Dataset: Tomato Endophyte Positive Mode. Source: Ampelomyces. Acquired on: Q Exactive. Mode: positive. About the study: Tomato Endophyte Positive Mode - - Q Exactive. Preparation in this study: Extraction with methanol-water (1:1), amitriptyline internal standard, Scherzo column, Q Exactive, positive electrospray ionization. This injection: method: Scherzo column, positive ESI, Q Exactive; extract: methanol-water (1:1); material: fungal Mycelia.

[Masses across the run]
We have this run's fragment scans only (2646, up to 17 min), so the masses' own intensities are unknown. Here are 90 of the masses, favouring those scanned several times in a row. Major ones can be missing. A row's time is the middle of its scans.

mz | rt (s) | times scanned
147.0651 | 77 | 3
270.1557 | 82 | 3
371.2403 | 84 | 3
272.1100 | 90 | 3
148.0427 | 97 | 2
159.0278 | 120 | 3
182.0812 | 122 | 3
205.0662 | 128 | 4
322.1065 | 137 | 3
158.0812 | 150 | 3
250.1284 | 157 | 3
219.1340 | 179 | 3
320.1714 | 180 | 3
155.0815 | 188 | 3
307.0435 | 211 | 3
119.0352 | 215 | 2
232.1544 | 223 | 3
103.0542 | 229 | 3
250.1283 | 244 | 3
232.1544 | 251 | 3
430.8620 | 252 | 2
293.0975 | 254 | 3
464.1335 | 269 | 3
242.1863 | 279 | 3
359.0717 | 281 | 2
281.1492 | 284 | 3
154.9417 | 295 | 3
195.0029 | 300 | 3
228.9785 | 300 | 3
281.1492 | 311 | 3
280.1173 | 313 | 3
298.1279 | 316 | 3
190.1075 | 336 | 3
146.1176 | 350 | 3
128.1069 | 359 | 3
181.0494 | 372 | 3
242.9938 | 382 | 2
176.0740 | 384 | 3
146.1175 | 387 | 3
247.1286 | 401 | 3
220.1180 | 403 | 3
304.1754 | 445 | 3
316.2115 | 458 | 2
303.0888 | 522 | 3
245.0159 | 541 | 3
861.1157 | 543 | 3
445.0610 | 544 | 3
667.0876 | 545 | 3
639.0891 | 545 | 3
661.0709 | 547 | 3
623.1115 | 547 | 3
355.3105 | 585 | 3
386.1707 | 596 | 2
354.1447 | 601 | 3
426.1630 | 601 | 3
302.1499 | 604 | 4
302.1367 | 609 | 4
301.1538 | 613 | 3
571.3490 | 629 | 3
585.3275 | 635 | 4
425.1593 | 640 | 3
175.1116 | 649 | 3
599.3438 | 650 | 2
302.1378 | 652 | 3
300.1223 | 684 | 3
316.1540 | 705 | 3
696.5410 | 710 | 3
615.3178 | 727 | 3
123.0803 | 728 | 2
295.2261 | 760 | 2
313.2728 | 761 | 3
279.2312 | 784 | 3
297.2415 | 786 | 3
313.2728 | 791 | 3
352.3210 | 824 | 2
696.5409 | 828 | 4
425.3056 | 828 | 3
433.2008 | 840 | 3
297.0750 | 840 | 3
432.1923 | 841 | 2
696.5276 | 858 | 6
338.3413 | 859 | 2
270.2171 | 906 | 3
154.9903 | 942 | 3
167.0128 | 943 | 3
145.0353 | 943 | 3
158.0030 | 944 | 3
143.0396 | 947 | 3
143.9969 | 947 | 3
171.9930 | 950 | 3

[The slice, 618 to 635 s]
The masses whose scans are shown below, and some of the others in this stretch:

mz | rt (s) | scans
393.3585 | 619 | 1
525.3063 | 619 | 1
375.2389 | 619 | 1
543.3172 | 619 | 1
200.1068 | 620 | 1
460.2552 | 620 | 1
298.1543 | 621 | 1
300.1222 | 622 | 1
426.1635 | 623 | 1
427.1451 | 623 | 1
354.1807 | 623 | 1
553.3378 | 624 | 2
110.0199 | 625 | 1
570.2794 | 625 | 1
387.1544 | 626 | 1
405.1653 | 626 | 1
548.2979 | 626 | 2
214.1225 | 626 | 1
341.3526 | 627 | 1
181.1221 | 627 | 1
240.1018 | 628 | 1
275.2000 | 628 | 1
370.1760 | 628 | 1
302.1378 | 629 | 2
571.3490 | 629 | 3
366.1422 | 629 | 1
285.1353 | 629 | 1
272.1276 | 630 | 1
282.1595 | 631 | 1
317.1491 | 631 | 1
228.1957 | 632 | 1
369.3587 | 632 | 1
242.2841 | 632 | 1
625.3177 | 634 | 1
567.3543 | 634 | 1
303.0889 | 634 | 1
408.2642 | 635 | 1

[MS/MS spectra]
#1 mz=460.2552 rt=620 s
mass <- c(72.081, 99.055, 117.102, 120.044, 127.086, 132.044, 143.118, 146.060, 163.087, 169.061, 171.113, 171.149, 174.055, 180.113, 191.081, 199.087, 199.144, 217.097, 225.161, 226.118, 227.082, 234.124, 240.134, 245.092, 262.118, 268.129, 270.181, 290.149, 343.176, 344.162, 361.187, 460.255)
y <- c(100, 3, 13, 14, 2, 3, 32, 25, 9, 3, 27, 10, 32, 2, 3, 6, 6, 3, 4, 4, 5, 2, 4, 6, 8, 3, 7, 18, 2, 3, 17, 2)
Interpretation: Ion C23H34N5O5+, likely [M+H]+ of C23H33N5O5; structure open.
Ranked candidates for C23H33N5O5 [M+H]+:
  0.12 CC1NC(=O)C(CC(=O)c2ccccc2N)NC(=O)C(C(C)C)NC(=O)C(C(C)C)NC1=O (in silico)
  0.88 something else
Fragment ions:
  72.081: C4H10N+
  117.102: C5H13N2O+
  120.044: C7H6NO+
  143.118: C7H15N2O+
  146.060: C9H8NO+
  163.087: C9H11N2O+
  171.113: C8H15N2O2+
  171.149: C9H19N2O+
  174.055: C10H8NO2+
  199.087: C12H11N2O+
  199.144: C10H19N2O2+
  225.161: C12H21N2O2+
  227.082: C13H11N2O2+
  240.134: C11H18N3O3+
  245.092: C13H13N2O3+
  262.118: C13H16N3O3+
  270.181: C13H24N3O3+
  290.149: C15H20N3O3+
  361.187: C18H25N4O4+
  460.255: C23H34N5O5+ precursor

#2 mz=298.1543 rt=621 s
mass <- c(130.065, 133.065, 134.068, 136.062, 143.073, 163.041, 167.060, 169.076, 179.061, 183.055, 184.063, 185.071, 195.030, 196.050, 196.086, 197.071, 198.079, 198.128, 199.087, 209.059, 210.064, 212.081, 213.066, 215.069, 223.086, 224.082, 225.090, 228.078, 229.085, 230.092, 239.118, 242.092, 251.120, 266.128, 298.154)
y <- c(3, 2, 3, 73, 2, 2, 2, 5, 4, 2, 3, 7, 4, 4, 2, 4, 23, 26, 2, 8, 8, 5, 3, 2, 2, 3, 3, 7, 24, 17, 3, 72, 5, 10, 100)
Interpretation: Likely metal adduct ion.

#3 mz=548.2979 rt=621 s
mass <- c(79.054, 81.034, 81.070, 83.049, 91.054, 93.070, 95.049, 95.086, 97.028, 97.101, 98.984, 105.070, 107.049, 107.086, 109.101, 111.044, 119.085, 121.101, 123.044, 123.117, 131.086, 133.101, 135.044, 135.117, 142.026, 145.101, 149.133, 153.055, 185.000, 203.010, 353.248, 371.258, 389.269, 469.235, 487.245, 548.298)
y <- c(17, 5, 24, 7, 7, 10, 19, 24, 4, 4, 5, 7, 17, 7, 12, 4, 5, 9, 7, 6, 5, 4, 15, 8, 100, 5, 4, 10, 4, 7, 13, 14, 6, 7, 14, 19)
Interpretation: [M+H]+ of C26H46NO9P, probably AKML D, CC1CCCC=CCCCCCCCCC(O)C(O)C2OC2C(OP(=O)(O)OCCN)CC=CC(=O)O1.
Ranked candidates for C26H46NO9P [M+H]+:
  0.73 AKML D, CC1CCCC=CCCCCCCCCC(O)C(O)C2OC2C(OP(=O)(O)OCCN)CC=CC(=O)O1
  0.27 something else
Fragment ions:
  79.054: C6H7+
  81.034: C5H5O+
  81.070: C6H9+
  83.049: C5H7O+
  91.054: C7H7+
  93.070: C7H9+
  95.049: C6H7O+
  95.086: C7H11+
  97.028: C5H5O2+
  98.984: H4O4P+
  105.070: C8H9+
  107.049: C7H7O+
  107.086: C8H11+
  109.101: C8H13+
  111.044: C6H7O2+
  119.085: C9H11+
  121.101: C9H13+
  123.044: C7H7O2+
  123.117: C9H15+
  131.086: C10H11+
  133.101: C10H13+
  135.044: C8H7O2+
  135.117: C10H15+
  142.026: C2H9NO4P+
  145.101: C11H13+
  149.133: C11H17+
  153.055: C8H9O3+
  185.000: C7H6O4P+
  203.010: C7H8O5P+
  353.248: C24H33O2+
  371.258: C24H35O3+
  389.269: C24H37O4+
  469.235: C24H38O7P+
  487.245: C24H40O8P+
  548.298: C26H47NO9P+ precursor

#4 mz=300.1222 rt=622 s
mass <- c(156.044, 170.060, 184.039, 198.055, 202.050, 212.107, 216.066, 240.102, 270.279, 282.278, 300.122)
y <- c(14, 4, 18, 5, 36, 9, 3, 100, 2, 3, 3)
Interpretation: Ion formula probably C17H18NO4+.
Fragment ions:
  156.044: C10H6NO+
  184.039: C11H6NO2+
  198.055: C12H8NO2+
  202.050: C11H8NO3+
  212.107: C14H14NO+
  240.102: C15H14NO2+
  300.122: C17H18NO4+ precursor

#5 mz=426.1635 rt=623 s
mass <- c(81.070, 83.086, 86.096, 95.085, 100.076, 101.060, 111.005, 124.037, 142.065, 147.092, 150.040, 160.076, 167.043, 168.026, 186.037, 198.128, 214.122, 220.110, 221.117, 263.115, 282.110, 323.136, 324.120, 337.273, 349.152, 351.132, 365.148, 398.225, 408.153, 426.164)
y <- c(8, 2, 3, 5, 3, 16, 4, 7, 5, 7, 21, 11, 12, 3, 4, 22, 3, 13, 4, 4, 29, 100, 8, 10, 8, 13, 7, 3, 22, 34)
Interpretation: Ion C20H25N3NaO6+, likely [M+Na]+ of C20H25N3O6; structure open.
Fragment ions:
  81.070: C6H9+
  95.085: C7H11+
  101.060: C5H9O2+
  111.005: C3H4NaO3+
  124.037: C4H7NNaO2+
  142.065: C10H8N+
  147.092: C9H11N2+
  150.040: C4H8NO5+
  160.076: C10H10NO+
  167.043: C5H8N2NaO3+
  198.128: C14H16N+
  220.110: C14H15NNa+
  221.117: C13H17O3+
  323.136: C17H20N2NaO3+
  349.152: C19H22N2NaO3+
  351.132: C18H20N2NaO4+
  365.148: C19H22N2NaO4+
  408.153: C20H23N3NaO5+
  426.164: C20H25N3NaO6+ precursor

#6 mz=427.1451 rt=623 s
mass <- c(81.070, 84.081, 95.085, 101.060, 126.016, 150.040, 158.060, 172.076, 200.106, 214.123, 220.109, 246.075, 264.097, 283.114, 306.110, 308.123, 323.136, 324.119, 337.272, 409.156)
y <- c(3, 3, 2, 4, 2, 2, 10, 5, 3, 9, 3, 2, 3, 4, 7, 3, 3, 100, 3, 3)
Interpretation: Ranked ion formulas (unconfirmed): C17H23N4O9+, score 0.27.

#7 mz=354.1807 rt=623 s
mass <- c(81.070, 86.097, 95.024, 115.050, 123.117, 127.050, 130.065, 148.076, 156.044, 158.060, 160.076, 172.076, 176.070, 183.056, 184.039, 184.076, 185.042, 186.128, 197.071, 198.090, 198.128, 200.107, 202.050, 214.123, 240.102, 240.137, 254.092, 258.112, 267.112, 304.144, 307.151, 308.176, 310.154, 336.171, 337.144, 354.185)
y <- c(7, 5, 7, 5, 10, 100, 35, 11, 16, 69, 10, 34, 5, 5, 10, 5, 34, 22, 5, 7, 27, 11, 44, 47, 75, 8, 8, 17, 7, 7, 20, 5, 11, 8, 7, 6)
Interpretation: Ion C20H24N3O3+, likely [M+H]+ of C20H23N3O3; structure open.
Fragment ions:
  81.070: C6H9+
  86.097: C5H12N+
  95.024: C4H3N2O+
  115.050: C4H7N2O2+
  123.117: C9H15+
  127.050: C5H7N2O2+
  130.065: C9H8N+
  148.076: C9H10NO+
  156.044: C10H6NO+
  158.060: C10H8NO+
  160.076: C10H10NO+
  172.076: C11H10NO+
  176.070: C10H10NO2+
  183.056: C11H7N2O+
  184.039: C11H6NO2+
  184.076: C12H10NO+
  186.128: C13H16N+
  197.071: C12H9N2O+
  198.090: C13H12NO+
  198.128: C14H16N+
  200.107: C13H14NO+
  202.050: C11H8NO3+
  214.123: C14H16NO+
  240.102: C15H14NO2+
  240.137: C16H18NO+
  254.092: C14H12N3O2+
  258.112: C15H16NO3+
  267.112: C16H15N2O2+
  304.144: C19H18N3O+
  308.176: C19H22N3O+
  310.154: C18H20N3O2+
  336.171: C20H22N3O2+
  354.185: C20H24N3O3+ precursor

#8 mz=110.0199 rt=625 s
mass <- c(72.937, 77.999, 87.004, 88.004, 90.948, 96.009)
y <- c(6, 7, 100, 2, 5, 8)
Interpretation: Likely inorganic or metal-containing ion.

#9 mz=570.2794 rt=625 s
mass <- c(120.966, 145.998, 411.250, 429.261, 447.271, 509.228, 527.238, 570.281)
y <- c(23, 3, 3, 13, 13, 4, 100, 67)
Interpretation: Elutes with scan 3, and together they fit one molecule, C26H46NO9P, as [M+H]+ there and [M+Na]+ here. So this ion is probably C26H46NNaO9P+.
Ranked candidates for C26H46NO9P [M+Na]+:
  0.43 AKML D, CC1CCCC=CCCCCCCCCC(O)C(O)C2OC2C(OP(=O)(O)OCCN)CC=CC(=O)O1
  0.57 something else
Fragment ions:
  429.261: C24H38NaO5+
  527.238: C24H41NaO9P+
  570.281: C26H46NNaO9P+ precursor

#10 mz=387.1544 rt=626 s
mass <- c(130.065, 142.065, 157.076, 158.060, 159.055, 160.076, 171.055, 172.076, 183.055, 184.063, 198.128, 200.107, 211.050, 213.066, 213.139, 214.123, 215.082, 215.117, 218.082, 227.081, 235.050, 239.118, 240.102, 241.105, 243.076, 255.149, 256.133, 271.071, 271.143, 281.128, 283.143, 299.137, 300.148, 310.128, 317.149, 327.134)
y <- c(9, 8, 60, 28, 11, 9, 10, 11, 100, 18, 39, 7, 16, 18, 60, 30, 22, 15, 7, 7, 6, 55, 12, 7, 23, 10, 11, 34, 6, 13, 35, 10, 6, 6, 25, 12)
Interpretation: Ion formula probably C20H23N2O6+.
Ranked candidates for C20H22N2O6 [M+H]+:
  0.22 C=CCOC(=O)C1=C(c2ccc(NC(=O)OC)cc2)CC2C(C(C)O)C(=O)N12
  0.78 something else
Fragment ions:
  130.065: C9H8N+
  142.065: C10H8N+
  157.076: C10H9N2+
  158.060: C10H8NO+
  159.055: C9H7N2O+
  160.076: C10H10NO+
  171.055: C10H7N2O+
  172.076: C11H10NO+
  183.055: C11H7N2O+
  184.063: C11H8N2O+•
  198.128: C14H16N+
  200.107: C13H14NO+
  211.050: C12H7N2O2+
  213.066: C12H9N2O2+
  213.139: C14H17N2+
  214.123: C14H16NO+
  215.082: C12H11N2O2+
  218.082: C12H12NO3+
  227.081: C13H11N2O2+
  239.118: C15H15N2O+
  240.102: C15H14NO2+
  243.076: C13H11N2O3+
  255.149: C16H19N2O+
  256.133: C16H18NO2+
  271.071: C14H11N2O4+
  281.128: C17H17N2O2+
  283.143: C17H19N2O2+
  310.128: C15H20NO6+
  317.149: C17H21N2O4+
  327.134: C18H19N2O4+

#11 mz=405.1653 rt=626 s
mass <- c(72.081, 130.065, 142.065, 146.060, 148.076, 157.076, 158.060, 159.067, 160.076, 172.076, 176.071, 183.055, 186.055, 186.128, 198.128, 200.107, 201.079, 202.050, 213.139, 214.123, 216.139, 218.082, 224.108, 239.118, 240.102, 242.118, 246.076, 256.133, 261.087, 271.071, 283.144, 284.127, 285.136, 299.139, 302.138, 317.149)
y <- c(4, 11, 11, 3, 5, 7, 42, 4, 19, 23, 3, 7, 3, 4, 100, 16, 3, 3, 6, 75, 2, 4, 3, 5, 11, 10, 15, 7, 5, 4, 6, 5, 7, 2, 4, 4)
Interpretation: Ion formula probably C20H25N2O7+.
Fragment ions:
  130.065: C9H8N+
  142.065: C10H8N+
  148.076: C9H10NO+
  157.076: C10H9N2+
  158.060: C10H8NO+
  160.076: C10H10NO+
  172.076: C11H10NO+
  183.055: C11H7N2O+
  198.128: C14H16N+
  200.107: C13H14NO+
  213.139: C14H17N2+
  214.123: C14H16NO+
  239.118: C15H15N2O+
  240.102: C15H14NO2+
  242.118: C15H16NO2+
  246.076: C13H12NO4+
  256.133: C16H18NO2+
  261.087: C13H13N2O4+
  271.071: C14H11N2O4+
  283.144: C17H19N2O2+
  284.127: C17H18NO3+
  302.138: C17H20NO4+

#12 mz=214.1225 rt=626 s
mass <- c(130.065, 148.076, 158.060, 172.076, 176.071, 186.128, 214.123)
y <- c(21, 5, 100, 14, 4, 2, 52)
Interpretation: The ion is C14H16NO+.
Fragment ions:
  130.065: C9H8N+
  148.076: C9H10NO+
  158.060: C10H8NO+
  172.076: C11H10NO+
  214.123: C14H16NO+ precursor

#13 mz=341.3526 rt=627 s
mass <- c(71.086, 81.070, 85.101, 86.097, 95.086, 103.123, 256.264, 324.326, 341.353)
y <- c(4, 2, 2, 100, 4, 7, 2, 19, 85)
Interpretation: Ion C21H45N2O+, likely [M+H]+ of C21H44N2O; structure open. Likely class: Fatty Acyls.
Ranked candidates for C21H44N2O [M+H]+:
  0.11 N-(5-aminopentyl)hexadecanamide, CCCCCCCCCCCCCCCC(=O)NCCCCCN (in silico)
  0.89 something else
Fragment ions:
  86.097: C5H12N+
  103.123: C5H15N2+
  324.326: C21H42NO+
  341.353: C21H45N2O+ precursor

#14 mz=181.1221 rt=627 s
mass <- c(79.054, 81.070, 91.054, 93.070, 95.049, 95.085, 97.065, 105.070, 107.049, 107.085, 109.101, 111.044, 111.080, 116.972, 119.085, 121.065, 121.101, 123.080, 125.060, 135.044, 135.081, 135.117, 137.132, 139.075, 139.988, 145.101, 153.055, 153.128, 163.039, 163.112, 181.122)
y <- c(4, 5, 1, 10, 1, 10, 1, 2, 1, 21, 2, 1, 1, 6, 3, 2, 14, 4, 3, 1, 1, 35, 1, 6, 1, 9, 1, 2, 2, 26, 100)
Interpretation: [M+H]+ of Dihydroactinidiolide (C11H16O2); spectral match. C12(C)CCCC(C)(C)C1=CC(=O)O2.
Fragment ions:
  79.054: C6H7+
  81.070: C6H9+
  91.054: C7H7+
  93.070: C7H9+
  95.085: C7H11+
  97.065: C6H9O+
  105.070: C8H9+
  107.049: C7H7O+
  107.085: C8H11+
  109.101: C8H13+
  111.044: C6H7O2+
  119.085: C9H11+
  121.065: C8H9O+
  121.101: C9H13+
  123.080: C8H11O+
  125.060: C7H9O2+
  135.117: C10H15+
  137.132: C10H17+
  139.075: C8H11O2+
  145.101: C11H13+
  153.128: C10H17O+
  163.112: C11H15O+
  181.122: C11H17O2+ precursor

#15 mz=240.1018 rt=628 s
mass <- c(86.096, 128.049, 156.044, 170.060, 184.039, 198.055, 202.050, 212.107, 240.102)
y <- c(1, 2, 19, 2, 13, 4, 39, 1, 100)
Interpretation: Ion formula probably C15H14NO2+.

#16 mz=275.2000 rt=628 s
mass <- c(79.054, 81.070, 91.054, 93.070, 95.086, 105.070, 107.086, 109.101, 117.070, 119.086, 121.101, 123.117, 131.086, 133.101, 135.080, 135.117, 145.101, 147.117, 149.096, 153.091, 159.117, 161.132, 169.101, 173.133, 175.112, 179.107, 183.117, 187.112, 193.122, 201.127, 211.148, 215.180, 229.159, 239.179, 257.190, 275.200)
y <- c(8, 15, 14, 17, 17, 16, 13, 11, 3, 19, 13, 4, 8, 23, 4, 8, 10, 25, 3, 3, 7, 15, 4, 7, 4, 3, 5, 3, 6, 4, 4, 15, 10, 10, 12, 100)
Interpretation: The ion is C18H27O2+.
Fragment ions:
  79.054: C6H7+
  81.070: C6H9+
  91.054: C7H7+
  93.070: C7H9+
  95.086: C7H11+
  105.070: C8H9+
  107.086: C8H11+
  109.101: C8H13+
  117.070: C9H9+
  119.086: C9H11+
  121.101: C9H13+
  123.117: C9H15+
  131.086: C10H11+
  133.101: C10H13+
  135.080: C9H11O+
  135.117: C10H15+
  145.101: C11H13+
  147.117: C11H15+
  149.096: C10H13O+
  153.091: C9H13O2+
  159.117: C12H15+
  161.132: C12H17+
  173.133: C13H17+
  175.112: C12H15O+
  179.107: C11H15O2+
  187.112: C13H15O+
  193.122: C12H17O2+
  201.127: C14H17O+
  211.148: C16H19+
  215.180: C16H23+
  229.159: C16H21O+
  239.179: C18H23+
  257.190: C18H25O+
  275.200: C18H27O2+ precursor

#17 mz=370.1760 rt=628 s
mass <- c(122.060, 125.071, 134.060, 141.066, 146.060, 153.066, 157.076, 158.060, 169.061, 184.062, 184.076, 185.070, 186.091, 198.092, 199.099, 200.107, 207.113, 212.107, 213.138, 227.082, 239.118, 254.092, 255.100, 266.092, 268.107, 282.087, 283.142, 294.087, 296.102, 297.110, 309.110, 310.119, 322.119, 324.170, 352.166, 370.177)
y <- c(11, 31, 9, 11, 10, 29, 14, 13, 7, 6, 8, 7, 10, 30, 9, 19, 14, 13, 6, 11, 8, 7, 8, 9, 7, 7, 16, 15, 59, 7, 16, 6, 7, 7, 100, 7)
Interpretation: Probably not a sample metabolite as such: calcium adduct ion, CaC14H31N2O5Na+.

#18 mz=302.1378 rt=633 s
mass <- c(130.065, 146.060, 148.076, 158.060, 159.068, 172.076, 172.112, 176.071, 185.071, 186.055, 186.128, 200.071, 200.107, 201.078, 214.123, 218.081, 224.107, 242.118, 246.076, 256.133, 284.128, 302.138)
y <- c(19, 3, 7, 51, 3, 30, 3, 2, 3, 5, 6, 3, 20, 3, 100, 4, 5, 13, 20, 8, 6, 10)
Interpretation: Ion C17H20NO4+, likely [M+H]+ of C17H19NO4; structure open.
Fragment ions:
  130.065: C9H8N+
  148.076: C9H10NO+
  158.060: C10H8NO+
  172.076: C11H10NO+
  186.055: C11H8NO2+
  186.128: C13H16N+
  200.107: C13H14NO+
  214.123: C14H16NO+
  224.107: C15H14NO+
  242.118: C15H16NO2+
  246.076: C13H12NO4+
  256.133: C16H18NO2+
  284.128: C17H18NO3+
  302.138: C17H20NO4+ precursor

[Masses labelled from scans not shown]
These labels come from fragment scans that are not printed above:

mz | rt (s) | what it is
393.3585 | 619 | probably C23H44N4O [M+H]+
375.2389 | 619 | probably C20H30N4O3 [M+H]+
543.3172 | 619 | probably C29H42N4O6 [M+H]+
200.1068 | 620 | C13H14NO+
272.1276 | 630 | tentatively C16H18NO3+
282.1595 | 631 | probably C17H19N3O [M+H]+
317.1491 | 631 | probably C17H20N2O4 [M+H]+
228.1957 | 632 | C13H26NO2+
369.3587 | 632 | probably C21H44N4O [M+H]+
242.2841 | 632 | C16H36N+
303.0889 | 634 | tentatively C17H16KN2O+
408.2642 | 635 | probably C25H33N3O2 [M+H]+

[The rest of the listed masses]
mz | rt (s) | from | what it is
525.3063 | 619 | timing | probably [M+H-H2O]+ of the molecule that gives 543.3172 (C29H42N4O6)
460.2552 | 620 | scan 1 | probably C23H33N5O5 [M+H]+
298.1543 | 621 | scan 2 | probably a metal adduct ion
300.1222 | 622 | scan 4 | tentatively C17H18NO4+
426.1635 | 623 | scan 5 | probably C20H25N3O6 [M+Na]+
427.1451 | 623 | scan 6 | not assigned
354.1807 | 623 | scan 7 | probably C20H23N3O3 [M+H]+
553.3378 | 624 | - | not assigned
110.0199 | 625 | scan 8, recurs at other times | probably an inorganic or metal-containing ion (perhaps background, or a peak's tail)
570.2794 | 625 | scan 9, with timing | probably [M+Na]+ of the molecule that gives 548.2979 (likely AKML D)
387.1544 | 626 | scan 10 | tentatively C20H23N2O6+
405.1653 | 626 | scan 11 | tentatively C20H25N2O7+
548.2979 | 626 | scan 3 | likely AKML D, C26H46NO9P [M+H]+
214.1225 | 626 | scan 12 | C14H16NO+
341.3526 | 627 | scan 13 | probably C21H44N2O [M+H]+
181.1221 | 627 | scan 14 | putatively Dihydroactinidiolide, C11H16O2 [M+H]+
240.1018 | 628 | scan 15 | tentatively C15H14NO2+
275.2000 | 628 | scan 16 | C18H27O2+
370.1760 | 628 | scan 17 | probably a calcium adduct ion
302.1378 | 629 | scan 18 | probably C17H19NO4 [M+H]+
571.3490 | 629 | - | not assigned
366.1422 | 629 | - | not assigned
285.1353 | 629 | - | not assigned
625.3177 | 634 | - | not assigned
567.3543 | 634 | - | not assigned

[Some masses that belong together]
- At 619 s, 2 masses probably come from one molecule, C29H42N4O6: 543.3172 [M+H]+ and 525.3063 [M+H-H2O]+.
- At 626 s, 2 masses probably come from one molecule, likely AKML D (C26H46NO9P): 548.2979 [M+H]+ and 570.2794 [M+Na]+.